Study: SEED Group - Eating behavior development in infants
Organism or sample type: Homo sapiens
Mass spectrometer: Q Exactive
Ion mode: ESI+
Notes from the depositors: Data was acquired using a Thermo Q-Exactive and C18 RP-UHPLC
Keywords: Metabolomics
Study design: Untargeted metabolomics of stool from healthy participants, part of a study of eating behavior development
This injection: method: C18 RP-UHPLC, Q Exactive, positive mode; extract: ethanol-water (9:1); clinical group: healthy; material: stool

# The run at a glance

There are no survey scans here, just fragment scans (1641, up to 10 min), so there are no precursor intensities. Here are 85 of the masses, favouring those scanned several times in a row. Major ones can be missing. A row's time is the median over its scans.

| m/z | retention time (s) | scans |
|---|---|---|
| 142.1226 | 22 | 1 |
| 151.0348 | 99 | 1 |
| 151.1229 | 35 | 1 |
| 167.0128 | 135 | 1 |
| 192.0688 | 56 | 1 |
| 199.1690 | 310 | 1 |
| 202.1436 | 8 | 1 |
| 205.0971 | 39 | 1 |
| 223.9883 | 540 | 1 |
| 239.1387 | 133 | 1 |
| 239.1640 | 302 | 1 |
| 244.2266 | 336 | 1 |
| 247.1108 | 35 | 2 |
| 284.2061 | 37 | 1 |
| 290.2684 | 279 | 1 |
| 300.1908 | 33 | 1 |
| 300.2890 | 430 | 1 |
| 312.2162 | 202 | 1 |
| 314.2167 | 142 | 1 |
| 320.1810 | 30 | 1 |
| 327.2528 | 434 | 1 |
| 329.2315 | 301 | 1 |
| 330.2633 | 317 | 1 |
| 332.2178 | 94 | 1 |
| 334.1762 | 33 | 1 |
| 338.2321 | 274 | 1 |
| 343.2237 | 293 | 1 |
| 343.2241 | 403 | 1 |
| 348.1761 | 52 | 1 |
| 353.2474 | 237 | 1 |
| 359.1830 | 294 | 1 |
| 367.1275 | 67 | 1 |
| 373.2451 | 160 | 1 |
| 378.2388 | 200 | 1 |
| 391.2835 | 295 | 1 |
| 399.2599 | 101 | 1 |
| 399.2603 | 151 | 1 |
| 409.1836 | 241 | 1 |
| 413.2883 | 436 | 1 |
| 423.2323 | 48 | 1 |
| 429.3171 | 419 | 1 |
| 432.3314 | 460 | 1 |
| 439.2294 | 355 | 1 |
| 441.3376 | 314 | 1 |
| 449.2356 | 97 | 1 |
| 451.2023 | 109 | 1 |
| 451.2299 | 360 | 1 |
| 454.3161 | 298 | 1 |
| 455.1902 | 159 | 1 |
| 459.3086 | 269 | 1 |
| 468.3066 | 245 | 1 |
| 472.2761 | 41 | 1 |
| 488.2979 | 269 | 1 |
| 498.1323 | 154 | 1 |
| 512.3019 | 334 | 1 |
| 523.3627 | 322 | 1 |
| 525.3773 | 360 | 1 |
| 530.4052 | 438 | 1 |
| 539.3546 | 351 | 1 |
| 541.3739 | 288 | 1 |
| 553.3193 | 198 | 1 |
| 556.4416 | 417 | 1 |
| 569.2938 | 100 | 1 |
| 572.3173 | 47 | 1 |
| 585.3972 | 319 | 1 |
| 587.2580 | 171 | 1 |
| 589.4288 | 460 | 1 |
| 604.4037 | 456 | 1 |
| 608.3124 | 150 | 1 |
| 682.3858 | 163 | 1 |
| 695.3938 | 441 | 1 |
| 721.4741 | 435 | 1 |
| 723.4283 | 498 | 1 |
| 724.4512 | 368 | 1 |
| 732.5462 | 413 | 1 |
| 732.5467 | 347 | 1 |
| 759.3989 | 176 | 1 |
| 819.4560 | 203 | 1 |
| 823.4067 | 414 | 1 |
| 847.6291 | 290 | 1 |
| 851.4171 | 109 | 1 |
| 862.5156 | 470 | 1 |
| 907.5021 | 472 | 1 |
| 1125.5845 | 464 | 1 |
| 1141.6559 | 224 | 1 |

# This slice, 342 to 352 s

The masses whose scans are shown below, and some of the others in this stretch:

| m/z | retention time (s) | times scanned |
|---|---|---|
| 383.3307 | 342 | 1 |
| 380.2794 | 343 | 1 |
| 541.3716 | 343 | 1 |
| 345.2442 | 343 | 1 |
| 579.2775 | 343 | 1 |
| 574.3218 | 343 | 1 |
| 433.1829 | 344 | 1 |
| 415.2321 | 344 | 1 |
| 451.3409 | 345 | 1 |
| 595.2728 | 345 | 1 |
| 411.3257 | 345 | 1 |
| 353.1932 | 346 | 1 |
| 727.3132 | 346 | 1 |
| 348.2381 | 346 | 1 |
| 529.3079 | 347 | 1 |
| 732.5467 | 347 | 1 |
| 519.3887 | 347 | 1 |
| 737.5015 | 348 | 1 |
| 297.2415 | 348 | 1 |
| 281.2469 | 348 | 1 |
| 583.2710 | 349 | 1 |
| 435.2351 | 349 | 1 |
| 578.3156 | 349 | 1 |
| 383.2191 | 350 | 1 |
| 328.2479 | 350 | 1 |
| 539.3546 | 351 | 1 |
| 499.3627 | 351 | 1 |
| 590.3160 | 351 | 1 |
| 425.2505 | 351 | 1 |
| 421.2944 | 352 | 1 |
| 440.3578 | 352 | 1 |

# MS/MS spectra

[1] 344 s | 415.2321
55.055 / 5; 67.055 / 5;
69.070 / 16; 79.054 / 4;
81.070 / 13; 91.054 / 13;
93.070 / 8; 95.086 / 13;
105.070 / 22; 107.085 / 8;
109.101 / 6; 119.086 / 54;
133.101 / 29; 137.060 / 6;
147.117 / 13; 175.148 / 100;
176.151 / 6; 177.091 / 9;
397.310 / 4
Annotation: C21H35O8+; most likely C21H34O8 as [M+H]+. No structure assigned. Estimated probability 0.88.
Annotated peaks: m/z 177.091 C11H13O2+ | m/z 175.148 C13H19+ | m/z 147.117 C11H15+ | m/z 137.060 C8H9O2+ | m/z 133.101 C10H13+ | m/z 119.086 C9H11+ | m/z 109.101 C8H13+ | m/z 107.085 C8H11+ | m/z 105.070 C8H9+ | m/z 95.086 C7H11+ | m/z 93.070 C7H9+ | m/z 91.054 C7H7+ | m/z 81.070 C6H9+ | m/z 79.054 C6H7+ | m/z 69.070 C5H9+ | m/z 67.055 C5H7+ | m/z 55.055 C4H7+
Possible structures for C21H34O8 [M+H]+ (probability): CC(=O)OC(C)C=CC1=C(C)CC(OC2OC(CO)C(O)C(O)C2O)CC1(C)C (in silico) 0.11 | none of these 0.89

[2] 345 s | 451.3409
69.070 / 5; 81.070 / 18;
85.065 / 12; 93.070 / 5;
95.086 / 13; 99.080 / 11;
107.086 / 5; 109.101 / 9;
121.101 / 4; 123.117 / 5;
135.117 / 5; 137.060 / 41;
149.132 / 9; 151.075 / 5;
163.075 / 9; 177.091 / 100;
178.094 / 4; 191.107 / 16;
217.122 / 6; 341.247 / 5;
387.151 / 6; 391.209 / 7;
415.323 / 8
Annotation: Tentative composition C27H47O5+. Estimated probability 0.70.
Annotated peaks: m/z 415.323 C27H43O3+ (loss of 2 H2O) | m/z 217.122 C14H17O2+ | m/z 191.107 C12H15O2+ | m/z 177.091 C11H13O2+ | m/z 163.075 C10H11O2+ | m/z 151.075 C9H11O2+ | m/z 149.132 C11H17+ | m/z 137.060 C8H9O2+ | m/z 135.117 C10H15+ | m/z 123.117 C9H15+ | m/z 121.101 C9H13+ | m/z 109.101 C8H13+ | m/z 107.086 C8H11+ | m/z 99.080 C6H11O+ | m/z 95.086 C7H11+ | m/z 93.070 C7H9+ | m/z 85.065 C5H9O+ | m/z 81.070 C6H9+ | m/z 69.070 C5H9+

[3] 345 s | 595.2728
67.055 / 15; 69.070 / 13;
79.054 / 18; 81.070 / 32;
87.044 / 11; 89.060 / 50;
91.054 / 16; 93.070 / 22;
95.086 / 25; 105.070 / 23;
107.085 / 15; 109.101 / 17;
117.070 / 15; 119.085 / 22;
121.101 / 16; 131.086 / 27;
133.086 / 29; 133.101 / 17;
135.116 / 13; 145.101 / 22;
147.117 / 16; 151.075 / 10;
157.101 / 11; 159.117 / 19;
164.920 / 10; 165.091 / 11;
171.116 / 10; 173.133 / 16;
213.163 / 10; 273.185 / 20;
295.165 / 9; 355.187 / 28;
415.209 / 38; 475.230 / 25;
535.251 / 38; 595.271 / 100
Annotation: Precursor loses C2H4O2 to 535.251, C6H12O6 to 415.209. Small ions: 173.133 C13H17+, 171.116 C13H15+, 159.117 C12H15+, 157.101 C12H13+, 147.117 C11H15+, 145.101 C11H13+, 135.116 C10H15+, 133.101 C10H13+, 133.086 C6H13O3+, 131.086 C10H11+, 121.101 C9H13+, 119.085 C9H11+, 117.070 C9H9+, 109.101 C8H13+, 107.085 C8H11+, 105.070 C8H9+, 95.086 C7H11+, 93.070 C7H9+, 91.054 C7H7+, 89.060 C4H9O2+, 87.044 C4H7O2+, 81.070 C6H9+, 79.054 C6H7+, 69.070 C5H9+, 67.055 C5H7+. Commonly read as 133.086 (polyethylene glycol unit), 91.054 (benzyl or tropylium), 89.060 (polyethylene glycol unit), though other structures fit. No formula scored well. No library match.

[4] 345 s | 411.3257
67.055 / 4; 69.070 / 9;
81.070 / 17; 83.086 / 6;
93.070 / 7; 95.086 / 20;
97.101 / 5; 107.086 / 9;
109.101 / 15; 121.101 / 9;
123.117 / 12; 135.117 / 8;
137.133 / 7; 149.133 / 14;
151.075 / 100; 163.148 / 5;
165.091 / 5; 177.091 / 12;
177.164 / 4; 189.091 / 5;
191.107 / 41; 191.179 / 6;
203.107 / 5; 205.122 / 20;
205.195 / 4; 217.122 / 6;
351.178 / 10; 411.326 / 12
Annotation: The ion is C28H43O2+. Estimated probability 0.99. Likely class: Prenol lipids.
Annotated peaks: m/z 411.326 C28H43O2+ (precursor) | m/z 217.122 C14H17O2+ (loss of C14H26) | m/z 205.195 C15H25+ | m/z 205.122 C13H17O2+ | m/z 203.107 C13H15O2+ | m/z 191.179 C14H23+ | m/z 191.107 C12H15O2+ | m/z 189.091 C12H13O2+ | m/z 177.164 C13H21+ | m/z 177.091 C11H13O2+ | m/z 165.091 C10H13O2+ | m/z 163.148 C12H19+ | m/z 151.075 C9H11O2+ | m/z 149.133 C11H17+ | m/z 137.133 C10H17+ | m/z 135.117 C10H15+ | m/z 123.117 C9H15+ | m/z 121.101 C9H13+ | m/z 109.101 C8H13+ | m/z 107.086 C8H11+ | m/z 97.101 C7H13+ | m/z 95.086 C7H11+ | m/z 93.070 C7H9+ | m/z 83.086 C6H11+ | m/z 81.070 C6H9+ | m/z 69.070 C5H9+ | m/z 67.055 C5H7+

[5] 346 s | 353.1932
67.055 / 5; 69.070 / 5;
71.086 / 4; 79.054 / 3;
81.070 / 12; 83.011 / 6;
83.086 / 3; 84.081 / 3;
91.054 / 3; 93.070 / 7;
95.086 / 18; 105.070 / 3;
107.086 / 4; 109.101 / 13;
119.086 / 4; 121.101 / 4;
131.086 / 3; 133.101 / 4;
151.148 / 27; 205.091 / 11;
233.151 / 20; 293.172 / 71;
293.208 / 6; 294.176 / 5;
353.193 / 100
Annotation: C17H30NaO6+; most likely C17H30O6 as [M+Na]+. No structure assigned. Estimated probability 0.97.
Annotated peaks: m/z 353.193 C17H30NaO6+ (precursor) | m/z 293.172 C15H26NaO4+ (loss of C2H4O2) | m/z 233.151 C13H22NaO2+ (loss of C4H8O4) | m/z 151.148 C11H19+ | m/z 133.101 C10H13+ | m/z 131.086 C10H11+ | m/z 121.101 C9H13+ | m/z 119.086 C9H11+ | m/z 109.101 C8H13+ | m/z 107.086 C8H11+ | m/z 105.070 C8H9+ | m/z 95.086 C7H11+ | m/z 93.070 C7H9+ | m/z 91.054 C7H7+ | m/z 83.086 C6H11+ | m/z 83.011 C2H4NaO2+ | m/z 81.070 C6H9+ | m/z 79.054 C6H7+ | m/z 71.086 C5H11+ | m/z 69.070 C5H9+ | m/z 67.055 C5H7+

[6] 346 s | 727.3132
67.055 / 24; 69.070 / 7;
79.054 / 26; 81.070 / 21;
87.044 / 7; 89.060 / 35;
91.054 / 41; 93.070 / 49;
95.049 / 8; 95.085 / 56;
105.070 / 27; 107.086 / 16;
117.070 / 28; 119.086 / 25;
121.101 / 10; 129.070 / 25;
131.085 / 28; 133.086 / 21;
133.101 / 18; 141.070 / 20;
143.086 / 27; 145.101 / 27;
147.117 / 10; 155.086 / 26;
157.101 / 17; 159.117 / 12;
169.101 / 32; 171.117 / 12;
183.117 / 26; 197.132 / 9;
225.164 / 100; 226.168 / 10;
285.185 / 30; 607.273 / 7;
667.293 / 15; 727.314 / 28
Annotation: Precursor loses C2H4O2 to 667.293. Formula candidates: C30H51N2O18+ 0.74; C35H51O16+ 0.08. Assuming C30H51N2O18+: fragment formulas: 667.293 C28H47N2O16+, 607.273 C26H43N2O14+, 285.185 C19H25O2+, 225.164 C17H21+, 197.132 C15H17+, 183.117 C14H15+, 171.117 C13H15+, 169.101 C13H13+, 159.117 C12H15+, 157.101 C12H13+, 155.086 C12H11+, 147.117 C11H15+, 145.101 C11H13+, 143.086 C11H11+, 141.070 C11H9+, 133.101 C10H13+, 133.086 C6H13O3+, 131.085 C10H11+, 129.070 C10H9+, 121.101 C9H13+, 119.086 C9H11+, 117.070 C9H9+, 107.086 C8H11+, 105.070 C8H9+, 95.085 C7H11+, 95.049 C6H7O+, 93.070 C7H9+, 91.054 C7H7+, 89.060 C4H9O2+, 87.044 C4H7O2+, 81.070 C6H9+, 79.054 C6H7+, 69.070 C5H9+, 67.055 C5H7+. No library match.

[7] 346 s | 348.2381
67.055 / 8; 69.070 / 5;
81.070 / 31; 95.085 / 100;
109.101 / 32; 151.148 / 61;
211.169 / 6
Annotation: Elutes with scan 5, and together they fit one molecule, C17H30O6, as [M+Na]+ there and [M+NH4]+ here. So this ion is probably C17H34NO6+.
Annotated peaks: m/z 211.169 C13H23O2+ (loss of C4H11NO4) | m/z 151.148 C11H19+ (loss of C6H15NO6) | m/z 109.101 C8H13+ | m/z 95.085 C7H11+ | m/z 81.070 C6H9+ | m/z 69.070 C5H9+ | m/z 67.055 C5H7+
Possible structures for C17H30O6 [M+NH4]+ (probability): (3,7-diacetyloxy-2,8-dimethylnonan-5-yl) acetate, CC(=O)OC(CC(OC(C)=O)C(C)C)CC(OC(C)=O)C(C)C 0.11 | 2,2-bis(acetyloxymethyl)nonyl acetate, CCCCCCCC(COC(C)=O)(COC(C)=O)COC(C)=O 0.04 | none of these 0.85

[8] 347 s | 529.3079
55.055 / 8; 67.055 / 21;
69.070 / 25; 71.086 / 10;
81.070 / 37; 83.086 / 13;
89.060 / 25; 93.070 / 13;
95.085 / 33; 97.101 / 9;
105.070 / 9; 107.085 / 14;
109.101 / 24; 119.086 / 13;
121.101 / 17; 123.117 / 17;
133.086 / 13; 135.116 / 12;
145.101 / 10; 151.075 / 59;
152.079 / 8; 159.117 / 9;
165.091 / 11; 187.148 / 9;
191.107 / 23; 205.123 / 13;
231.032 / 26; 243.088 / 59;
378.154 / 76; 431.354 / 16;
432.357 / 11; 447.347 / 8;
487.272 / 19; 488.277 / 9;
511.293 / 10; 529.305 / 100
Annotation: Small ions: 159.117 C12H15+, 145.101 C11H13+, 135.116 C10H15+, 123.117 C9H15+, 121.101 C9H13+, 119.086 C9H11+, 109.101 C8H13+, 107.085 C8H11+, 105.070 C8H9+, 97.101 C7H13+, 95.085 C7H11+, 93.070 C7H9+, 89.060 C4H9O2+, 83.086 C6H11+, 81.070 C6H9+, 71.086 C5H11+, 69.070 C5H9+, 67.055 C5H7+, 55.055 C4H7+. Commonly read as 89.060 (polyethylene glycol unit), though other structures fit. No formula scored well. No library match.

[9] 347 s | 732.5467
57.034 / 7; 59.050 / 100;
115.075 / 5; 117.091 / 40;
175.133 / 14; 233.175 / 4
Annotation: PPG (12), CC(O)COC(C)COC(C)COC(C)COC(C)COC(C)COC(C)COC(C)COC(C)COC(C)COC(C)COC(C)CO; C36H74O13, [M+NH4]+. No standard was run. Estimated probability 0.95. Likely class: Organooxygen compounds.
Annotated peaks: m/z 233.175 C12H25O4+ | m/z 175.133 C9H19O3+ | m/z 117.091 C6H13O2+ | m/z 115.075 C6H11O2+ | m/z 59.050 C3H7O+ | m/z 57.034 C3H5O+
Possible structures for C36H74O13 [M+NH4]+ (probability): PPG (12), CC(O)COC(C)COC(C)COC(C)COC(C)COC(C)COC(C)COC(C)COC(C)COC(C)COC(C)COC(C)CO 0.95 | none of these 0.05

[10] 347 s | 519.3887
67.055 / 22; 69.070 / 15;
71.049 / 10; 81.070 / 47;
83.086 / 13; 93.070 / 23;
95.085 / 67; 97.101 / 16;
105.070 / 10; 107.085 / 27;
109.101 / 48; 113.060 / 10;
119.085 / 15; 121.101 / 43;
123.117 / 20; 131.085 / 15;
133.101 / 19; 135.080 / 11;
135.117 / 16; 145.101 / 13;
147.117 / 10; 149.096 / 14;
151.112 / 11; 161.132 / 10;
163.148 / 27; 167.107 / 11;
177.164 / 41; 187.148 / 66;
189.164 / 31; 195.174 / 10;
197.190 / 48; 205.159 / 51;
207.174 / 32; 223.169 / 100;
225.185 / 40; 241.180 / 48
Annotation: Formula candidates: C28H55O8+ 0.80. The first would be C28H54O8 as [M+H]+. Assuming C28H55O8+: assigned product ions: 241.180 C14H25O3+, 225.185 C14H25O2+, 223.169 C14H23O2+, 207.174 C14H23O+, 205.159 C14H21O+, 197.190 C13H25O+, 195.174 C13H23O+, 189.164 C14H21+, 187.148 C14H19+, 177.164 C13H21+, 167.107 C10H15O2+, 163.148 C12H19+, 161.132 C12H17+, 151.112 C10H15O+, 149.096 C10H13O+, 147.117 C11H15+, 145.101 C11H13+, 135.117 C10H15+, 135.080 C9H11O+, 133.101 C10H13+, 131.085 C10H11+, 123.117 C9H15+, 121.101 C9H13+, 119.085 C9H11+, 113.060 C6H9O2+, 109.101 C8H13+, 107.085 C8H11+, 105.070 C8H9+, 97.101 C7H13+, 95.085 C7H11+, 93.070 C7H9+, 83.086 C6H11+, 81.070 C6H9+, 71.049 C4H7O+, 69.070 C5H9+, 67.055 C5H7+. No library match.

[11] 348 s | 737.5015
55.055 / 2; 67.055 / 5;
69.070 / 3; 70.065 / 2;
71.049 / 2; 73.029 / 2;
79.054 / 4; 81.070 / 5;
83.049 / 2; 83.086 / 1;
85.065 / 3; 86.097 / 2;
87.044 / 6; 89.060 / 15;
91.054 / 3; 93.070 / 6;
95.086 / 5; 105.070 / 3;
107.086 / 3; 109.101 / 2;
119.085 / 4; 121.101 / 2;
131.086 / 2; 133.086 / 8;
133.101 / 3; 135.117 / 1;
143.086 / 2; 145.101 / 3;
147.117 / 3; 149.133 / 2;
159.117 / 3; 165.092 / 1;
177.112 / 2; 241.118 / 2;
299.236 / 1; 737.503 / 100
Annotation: Appears at about the same time as scan 9, and the two masses fit one molecule, C36H74O13, as [M+NH4]+ there and [M+Na]+ here. Without that clue: Small ions: 165.092 C10H13O2+, 159.117 C12H15+, 149.133 C11H17+, 147.117 C11H15+, 145.101 C11H13+, 143.086 C11H11+, 135.117 C10H15+, 133.101 C10H13+, 133.086 C6H13O3+, 131.086 C10H11+, 121.101 C9H13+, 119.085 C9H11+, 109.101 C8H13+, 107.086 C8H11+, 105.070 C8H9+, 95.086 C7H11+, 93.070 C7H9+, 91.054 C7H7+, 89.060 C4H9O2+, 87.044 C4H7O2+, 86.097 C5H12N+, 85.065 C5H9O+, 83.086 C6H11+, 83.049 C5H7O+, 81.070 C6H9+, 79.054 C6H7+, 73.029 C3H5O2+, 71.049 C4H7O+, 70.065 C4H8N+, 69.070 C5H9+, 67.055 C5H7+, 55.055 C4H7+. Commonly read as 133.086 (polyethylene glycol unit), 91.054 (benzyl or tropylium), 89.060 (polyethylene glycol unit), though other structures fit. No formula scored well. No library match.

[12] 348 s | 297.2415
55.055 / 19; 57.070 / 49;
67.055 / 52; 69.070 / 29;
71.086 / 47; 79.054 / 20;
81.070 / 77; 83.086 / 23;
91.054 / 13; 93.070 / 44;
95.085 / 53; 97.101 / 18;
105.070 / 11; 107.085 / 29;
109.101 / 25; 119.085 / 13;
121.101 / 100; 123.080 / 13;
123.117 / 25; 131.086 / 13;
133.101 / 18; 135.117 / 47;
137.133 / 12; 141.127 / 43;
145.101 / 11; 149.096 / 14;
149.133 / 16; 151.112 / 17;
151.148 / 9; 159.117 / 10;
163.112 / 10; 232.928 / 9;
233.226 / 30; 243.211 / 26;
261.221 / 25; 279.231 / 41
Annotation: Tentatively the lipid FA 18:1;O2 (C18H34O4, [M+H-H2O]+). Estimated probability 0.53.
Annotated peaks: m/z 279.231 C18H31O2+ (loss of H2O) | m/z 261.221 C18H29O+ (loss of 2 H2O) | m/z 243.211 C18H27+ (loss of 3 H2O) | m/z 233.226 C17H29+ (loss of CH2O2 + H2O) | m/z 163.112 C11H15O+ | m/z 159.117 C12H15+ | m/z 151.148 C11H19+ (loss of C7H14O3) | m/z 151.112 C10H15O+ (loss of C8H18O2) | m/z 149.133 C11H17+ (loss of C7H16O3) | m/z 149.096 C10H13O+ | m/z 145.101 C11H13+ | m/z 141.127 C9H17O+ (loss of C9H16O2) | m/z 137.133 C10H17+ (loss of C8H16O3) | m/z 135.117 C10H15+ (loss of C8H18O3) | m/z 133.101 C10H13+ | m/z 131.086 C10H11+ | m/z 123.117 C9H15+ (loss of C9H18O3) | m/z 123.080 C8H11O+ (loss of C10H22O2) | m/z 121.101 C9H13+ (loss of C9H20O3) | m/z 119.085 C9H11+ | m/z 109.101 C8H13+ (loss of C10H20O3) | m/z 107.085 C8H11+ (loss of C10H22O3) | m/z 105.070 C8H9+ | m/z 97.101 C7H13+ | m/z 95.085 C7H11+ | m/z 93.070 C7H9+ | m/z 91.054 C7H7+ | m/z 83.086 C6H11+ | m/z 81.070 C6H9+ | m/z 79.054 C6H7+ | m/z 71.086 C5H11+ | m/z 69.070 C5H9+ | m/z 67.055 C5H7+ | m/z 57.070 C4H9+ | m/z 55.055 C4H7+

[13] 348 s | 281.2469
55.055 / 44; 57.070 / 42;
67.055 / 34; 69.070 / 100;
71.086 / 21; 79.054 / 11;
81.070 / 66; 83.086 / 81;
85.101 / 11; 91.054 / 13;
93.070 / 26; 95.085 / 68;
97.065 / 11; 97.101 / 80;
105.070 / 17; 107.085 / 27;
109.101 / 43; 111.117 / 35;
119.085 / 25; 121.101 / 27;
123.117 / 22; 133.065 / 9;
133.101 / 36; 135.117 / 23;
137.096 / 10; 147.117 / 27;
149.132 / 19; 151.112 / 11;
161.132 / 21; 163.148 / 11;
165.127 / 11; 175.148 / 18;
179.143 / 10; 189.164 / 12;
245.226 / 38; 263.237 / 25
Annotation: The ion is C18H33O2+. Estimated probability 1.00. Likely class: Fatty Acyls.
Annotated peaks: m/z 263.237 C18H31O+ (loss of H2O) | m/z 245.226 C18H29+ (loss of 2 H2O) | m/z 179.143 C12H19O+ (loss of C6H14O) | m/z 165.127 C11H17O+ (loss of C7H16O) | m/z 163.148 C12H19+ (loss of C6H14O2) | m/z 151.112 C10H15O+ (loss of C8H18O) | m/z 149.132 C11H17+ (loss of C7H16O2) | m/z 147.117 C11H15+ | m/z 137.096 C9H13O+ (loss of C9H20O) | m/z 135.117 C10H15+ (loss of C8H18O2) | m/z 133.101 C10H13+ | m/z 123.117 C9H15+ (loss of C9H18O2) | m/z 121.101 C9H13+ (loss of C9H20O2) | m/z 119.085 C9H11+ | m/z 111.117 C8H15+ (loss of C10H18O2) | m/z 109.101 C8H13+ (loss of C10H20O2) | m/z 107.085 C8H11+ (loss of C10H22O2) | m/z 105.070 C8H9+ | m/z 97.101 C7H13+ (loss of C11H20O2) | m/z 97.065 C6H9O+ (loss of C12H24O) | m/z 95.085 C7H11+ (loss of C11H22O2) | m/z 93.070 C7H9+ (loss of C11H24O2) | m/z 91.054 C7H7+ | m/z 85.101 C6H13+ (loss of C12H20O2) | m/z 83.086 C6H11+ (loss of C12H22O2) | m/z 81.070 C6H9+ | m/z 79.054 C6H7+ | m/z 71.086 C5H11+ | m/z 69.070 C5H9+ | m/z 67.055 C5H7+ | m/z 57.070 C4H9+ | m/z 55.055 C4H7+

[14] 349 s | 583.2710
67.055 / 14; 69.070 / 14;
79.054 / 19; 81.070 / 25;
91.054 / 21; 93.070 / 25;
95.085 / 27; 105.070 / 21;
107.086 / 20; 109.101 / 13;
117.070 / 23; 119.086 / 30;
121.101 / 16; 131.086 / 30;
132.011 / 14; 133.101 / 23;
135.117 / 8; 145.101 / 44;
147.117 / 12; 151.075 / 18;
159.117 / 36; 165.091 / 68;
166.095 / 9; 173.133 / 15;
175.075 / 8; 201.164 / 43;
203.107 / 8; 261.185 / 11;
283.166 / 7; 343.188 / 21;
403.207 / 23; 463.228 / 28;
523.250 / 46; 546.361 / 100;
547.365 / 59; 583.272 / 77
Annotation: C27H44NaO12+; most likely C27H44O12 as [M+Na]+. No structure assigned. Another ion of the same compound would help confirm this. Estimated probability 0.84.
Annotated peaks: m/z 583.272 C27H44NaO12+ (precursor) | m/z 523.250 C25H40NaO10+ (loss of C2H4O2) | m/z 463.228 C23H36NaO8+ (loss of C4H8O4) | m/z 403.207 C21H32NaO6+ (loss of C6H12O6) | m/z 343.188 C19H28NaO4+ | m/z 283.166 C17H24NaO2+ | m/z 261.185 C17H25O2+ | m/z 203.107 C13H15O2+ | m/z 201.164 C15H21+ | m/z 175.075 C11H11O2+ | m/z 173.133 C13H17+ | m/z 165.091 C10H13O2+ | m/z 159.117 C12H15+ | m/z 151.075 C9H11O2+ | m/z 147.117 C11H15+ | m/z 145.101 C11H13+ | m/z 135.117 C10H15+ | m/z 133.101 C10H13+ | m/z 131.086 C10H11+ | m/z 121.101 C9H13+ | m/z 119.086 C9H11+ | m/z 117.070 C9H9+ | m/z 109.101 C8H13+ | m/z 107.086 C8H11+ | m/z 105.070 C8H9+ | m/z 95.085 C7H11+ | m/z 93.070 C7H9+ | m/z 91.054 C7H7+ | m/z 81.070 C6H9+ | m/z 79.054 C6H7+ | m/z 69.070 C5H9+ | m/z 67.055 C5H7+

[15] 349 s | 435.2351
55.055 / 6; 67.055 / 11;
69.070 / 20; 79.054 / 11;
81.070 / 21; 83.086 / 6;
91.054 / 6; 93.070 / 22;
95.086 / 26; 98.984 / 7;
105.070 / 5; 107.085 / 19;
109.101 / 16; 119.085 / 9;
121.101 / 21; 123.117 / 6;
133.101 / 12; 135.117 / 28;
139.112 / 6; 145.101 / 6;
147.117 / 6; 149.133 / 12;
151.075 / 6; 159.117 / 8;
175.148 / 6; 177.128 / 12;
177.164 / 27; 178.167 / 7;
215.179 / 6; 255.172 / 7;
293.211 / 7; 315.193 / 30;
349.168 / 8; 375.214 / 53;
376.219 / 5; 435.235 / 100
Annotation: C22H36NaO7+; most likely C22H36O7 as [M+Na]+. No structure assigned. Estimated probability 0.96.
Annotated peaks: m/z 435.235 C22H36NaO7+ (precursor) | m/z 375.214 C20H32NaO5+ (loss of C2H4O2) | m/z 315.193 C18H28NaO3+ (loss of C4H8O4) | m/z 293.211 C18H29O3+ (loss of C4H7NaO4) | m/z 255.172 C16H24NaO+ (loss of C6H12O6) | m/z 215.179 C16H23+ | m/z 177.164 C13H21+ | m/z 177.128 C12H17O+ | m/z 175.148 C13H19+ | m/z 159.117 C12H15+ | m/z 151.075 C9H11O2+ | m/z 149.133 C11H17+ | m/z 147.117 C11H15+ | m/z 145.101 C11H13+ | m/z 139.112 C9H15O+ | m/z 135.117 C10H15+ | m/z 133.101 C10H13+ | m/z 123.117 C9H15+ | m/z 121.101 C9H13+ | m/z 119.085 C9H11+ | m/z 109.101 C8H13+ | m/z 107.085 C8H11+ | m/z 105.070 C8H9+ | m/z 95.086 C7H11+ | m/z 93.070 C7H9+ | m/z 91.054 C7H7+ | m/z 83.086 C6H11+ | m/z 81.070 C6H9+ | m/z 79.054 C6H7+ | m/z 69.070 C5H9+ | m/z 67.055 C5H7+ | m/z 55.055 C4H7+

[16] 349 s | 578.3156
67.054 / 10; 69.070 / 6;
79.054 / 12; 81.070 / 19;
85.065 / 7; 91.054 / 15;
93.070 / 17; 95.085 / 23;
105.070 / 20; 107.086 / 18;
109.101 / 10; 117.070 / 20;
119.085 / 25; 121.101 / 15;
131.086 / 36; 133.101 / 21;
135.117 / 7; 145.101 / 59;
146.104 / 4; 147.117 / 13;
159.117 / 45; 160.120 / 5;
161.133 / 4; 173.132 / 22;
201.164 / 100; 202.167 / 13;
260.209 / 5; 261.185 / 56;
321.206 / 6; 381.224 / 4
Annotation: Comes out with scan 14, and together they fit one molecule, C27H44O12, as [M+Na]+ there and [M+NH4]+ here. So this ion is probably C27H48NO12+.
Annotated peaks: m/z 321.206 C19H29O4+ | m/z 261.185 C17H25O2+ | m/z 201.164 C15H21+ | m/z 173.132 C13H17+ | m/z 161.133 C12H17+ | m/z 159.117 C12H15+ | m/z 147.117 C11H15+ | m/z 145.101 C11H13+ | m/z 135.117 C10H15+ | m/z 133.101 C10H13+ | m/z 131.086 C10H11+ | m/z 121.101 C9H13+ | m/z 119.085 C9H11+ | m/z 117.070 C9H9+ | m/z 109.101 C8H13+ | m/z 107.086 C8H11+ | m/z 105.070 C8H9+ | m/z 95.085 C7H11+ | m/z 93.070 C7H9+ | m/z 91.054 C7H7+ | m/z 85.065 C5H9O+ | m/z 81.070 C6H9+ | m/z 79.054 C6H7+ | m/z 69.070 C5H9+ | m/z 67.054 C5H7+

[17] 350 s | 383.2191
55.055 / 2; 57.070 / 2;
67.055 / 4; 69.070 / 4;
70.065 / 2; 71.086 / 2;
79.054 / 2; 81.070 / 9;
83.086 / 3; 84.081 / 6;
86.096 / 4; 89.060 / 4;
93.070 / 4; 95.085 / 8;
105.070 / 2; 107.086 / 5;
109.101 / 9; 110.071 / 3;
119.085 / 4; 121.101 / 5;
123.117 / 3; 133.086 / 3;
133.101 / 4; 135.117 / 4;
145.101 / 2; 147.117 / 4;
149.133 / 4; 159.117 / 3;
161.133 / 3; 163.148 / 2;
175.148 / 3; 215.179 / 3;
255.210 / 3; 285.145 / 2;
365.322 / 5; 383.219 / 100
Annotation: Small ions: 163.148 C12H19+, 161.133 C12H17+, 159.117 C12H15+, 149.133 C11H17+, 147.117 C11H15+, 145.101 C11H13+, 135.117 C10H15+, 133.101 C10H13+, 123.117 C9H15+, 121.101 C9H13+, 119.085 C9H11+, 109.101 C8H13+, 107.086 C8H11+, 105.070 C8H9+, 95.085 C7H11+, 93.070 C7H9+, 89.060 C4H9O2+, 86.096 C5H12N+, 84.081 C5H10N+, 83.086 C6H11+, 81.070 C6H9+, 79.054 C6H7+, 71.086 C5H11+, 70.065 C4H8N+, 69.070 C5H9+, 67.055 C5H7+, 57.070 C4H9+, 55.055 C4H7+. Commonly read as 89.060 (polyethylene glycol unit), 86.096 (leucine or isoleucine immonium), 84.081 (lysine or pipecolate immonium), though other structures fit. No formula scored well. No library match.

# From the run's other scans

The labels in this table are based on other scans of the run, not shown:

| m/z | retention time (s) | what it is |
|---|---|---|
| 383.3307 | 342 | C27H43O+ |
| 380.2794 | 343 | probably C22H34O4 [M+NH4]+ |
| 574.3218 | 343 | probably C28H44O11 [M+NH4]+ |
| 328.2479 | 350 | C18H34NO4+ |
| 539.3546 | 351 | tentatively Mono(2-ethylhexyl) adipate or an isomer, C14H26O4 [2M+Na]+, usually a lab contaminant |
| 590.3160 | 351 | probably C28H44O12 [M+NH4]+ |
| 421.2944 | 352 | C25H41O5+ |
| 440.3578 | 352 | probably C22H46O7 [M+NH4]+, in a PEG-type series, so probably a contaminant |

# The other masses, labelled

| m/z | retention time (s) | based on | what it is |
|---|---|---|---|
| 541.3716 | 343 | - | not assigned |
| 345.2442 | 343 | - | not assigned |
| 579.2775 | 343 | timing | probably [M+Na]+ of the molecule that gives 574.3218 (C28H44O11) |
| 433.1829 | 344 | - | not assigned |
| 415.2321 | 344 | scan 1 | probably C21H34O8 [M+H]+ |
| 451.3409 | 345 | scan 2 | tentatively C27H47O5+ |
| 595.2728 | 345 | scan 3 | not assigned |
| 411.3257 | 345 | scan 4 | C28H43O2+ |
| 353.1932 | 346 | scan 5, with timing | probably [M+Na]+ of the molecule that gives 348.2381 (C17H30O6) |
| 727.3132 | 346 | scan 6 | not assigned |
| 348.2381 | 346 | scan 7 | probably C17H30O6 [M+NH4]+ |
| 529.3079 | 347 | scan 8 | not assigned |
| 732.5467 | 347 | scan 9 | PPG (12), C36H74O13 [M+NH4]+, usually a lab contaminant |
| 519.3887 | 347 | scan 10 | not assigned |
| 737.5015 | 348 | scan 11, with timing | probably [M+Na]+ of the molecule that gives 732.5467 (PPG (12)), usually a lab contaminant |
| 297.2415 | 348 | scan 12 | tentatively FA 18:1;O2, C18H34O4 [M+H-H2O]+ |
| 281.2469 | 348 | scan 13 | C18H33O2+ |
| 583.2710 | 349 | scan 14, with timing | probably [M+Na]+ of the molecule that gives 578.3156 (C27H44O12) |
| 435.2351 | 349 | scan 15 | probably C22H36O7 [M+Na]+ |
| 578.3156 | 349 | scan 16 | probably C27H44O12 [M+NH4]+ |
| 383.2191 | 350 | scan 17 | not assigned |
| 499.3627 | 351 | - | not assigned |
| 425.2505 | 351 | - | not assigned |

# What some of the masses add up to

- At 343 s, 2 masses probably come from one molecule, C28H44O11: 574.3218 [M+NH4]+ and 579.2775 [M+Na]+.
- At 346 s, 2 masses probably come from one molecule, C17H30O6: 348.2381 [M+NH4]+ and 353.1932 [M+Na]+.
- At 347 s, 2 masses probably come from one molecule, PPG (12) (C36H74O13), usually a lab contaminant: 732.5467 [M+NH4]+ and 737.5015 [M+Na]+.
- At 349 s, 2 masses probably come from one molecule, C27H44O12: 578.3156 [M+NH4]+ and 583.2710 [M+Na]+.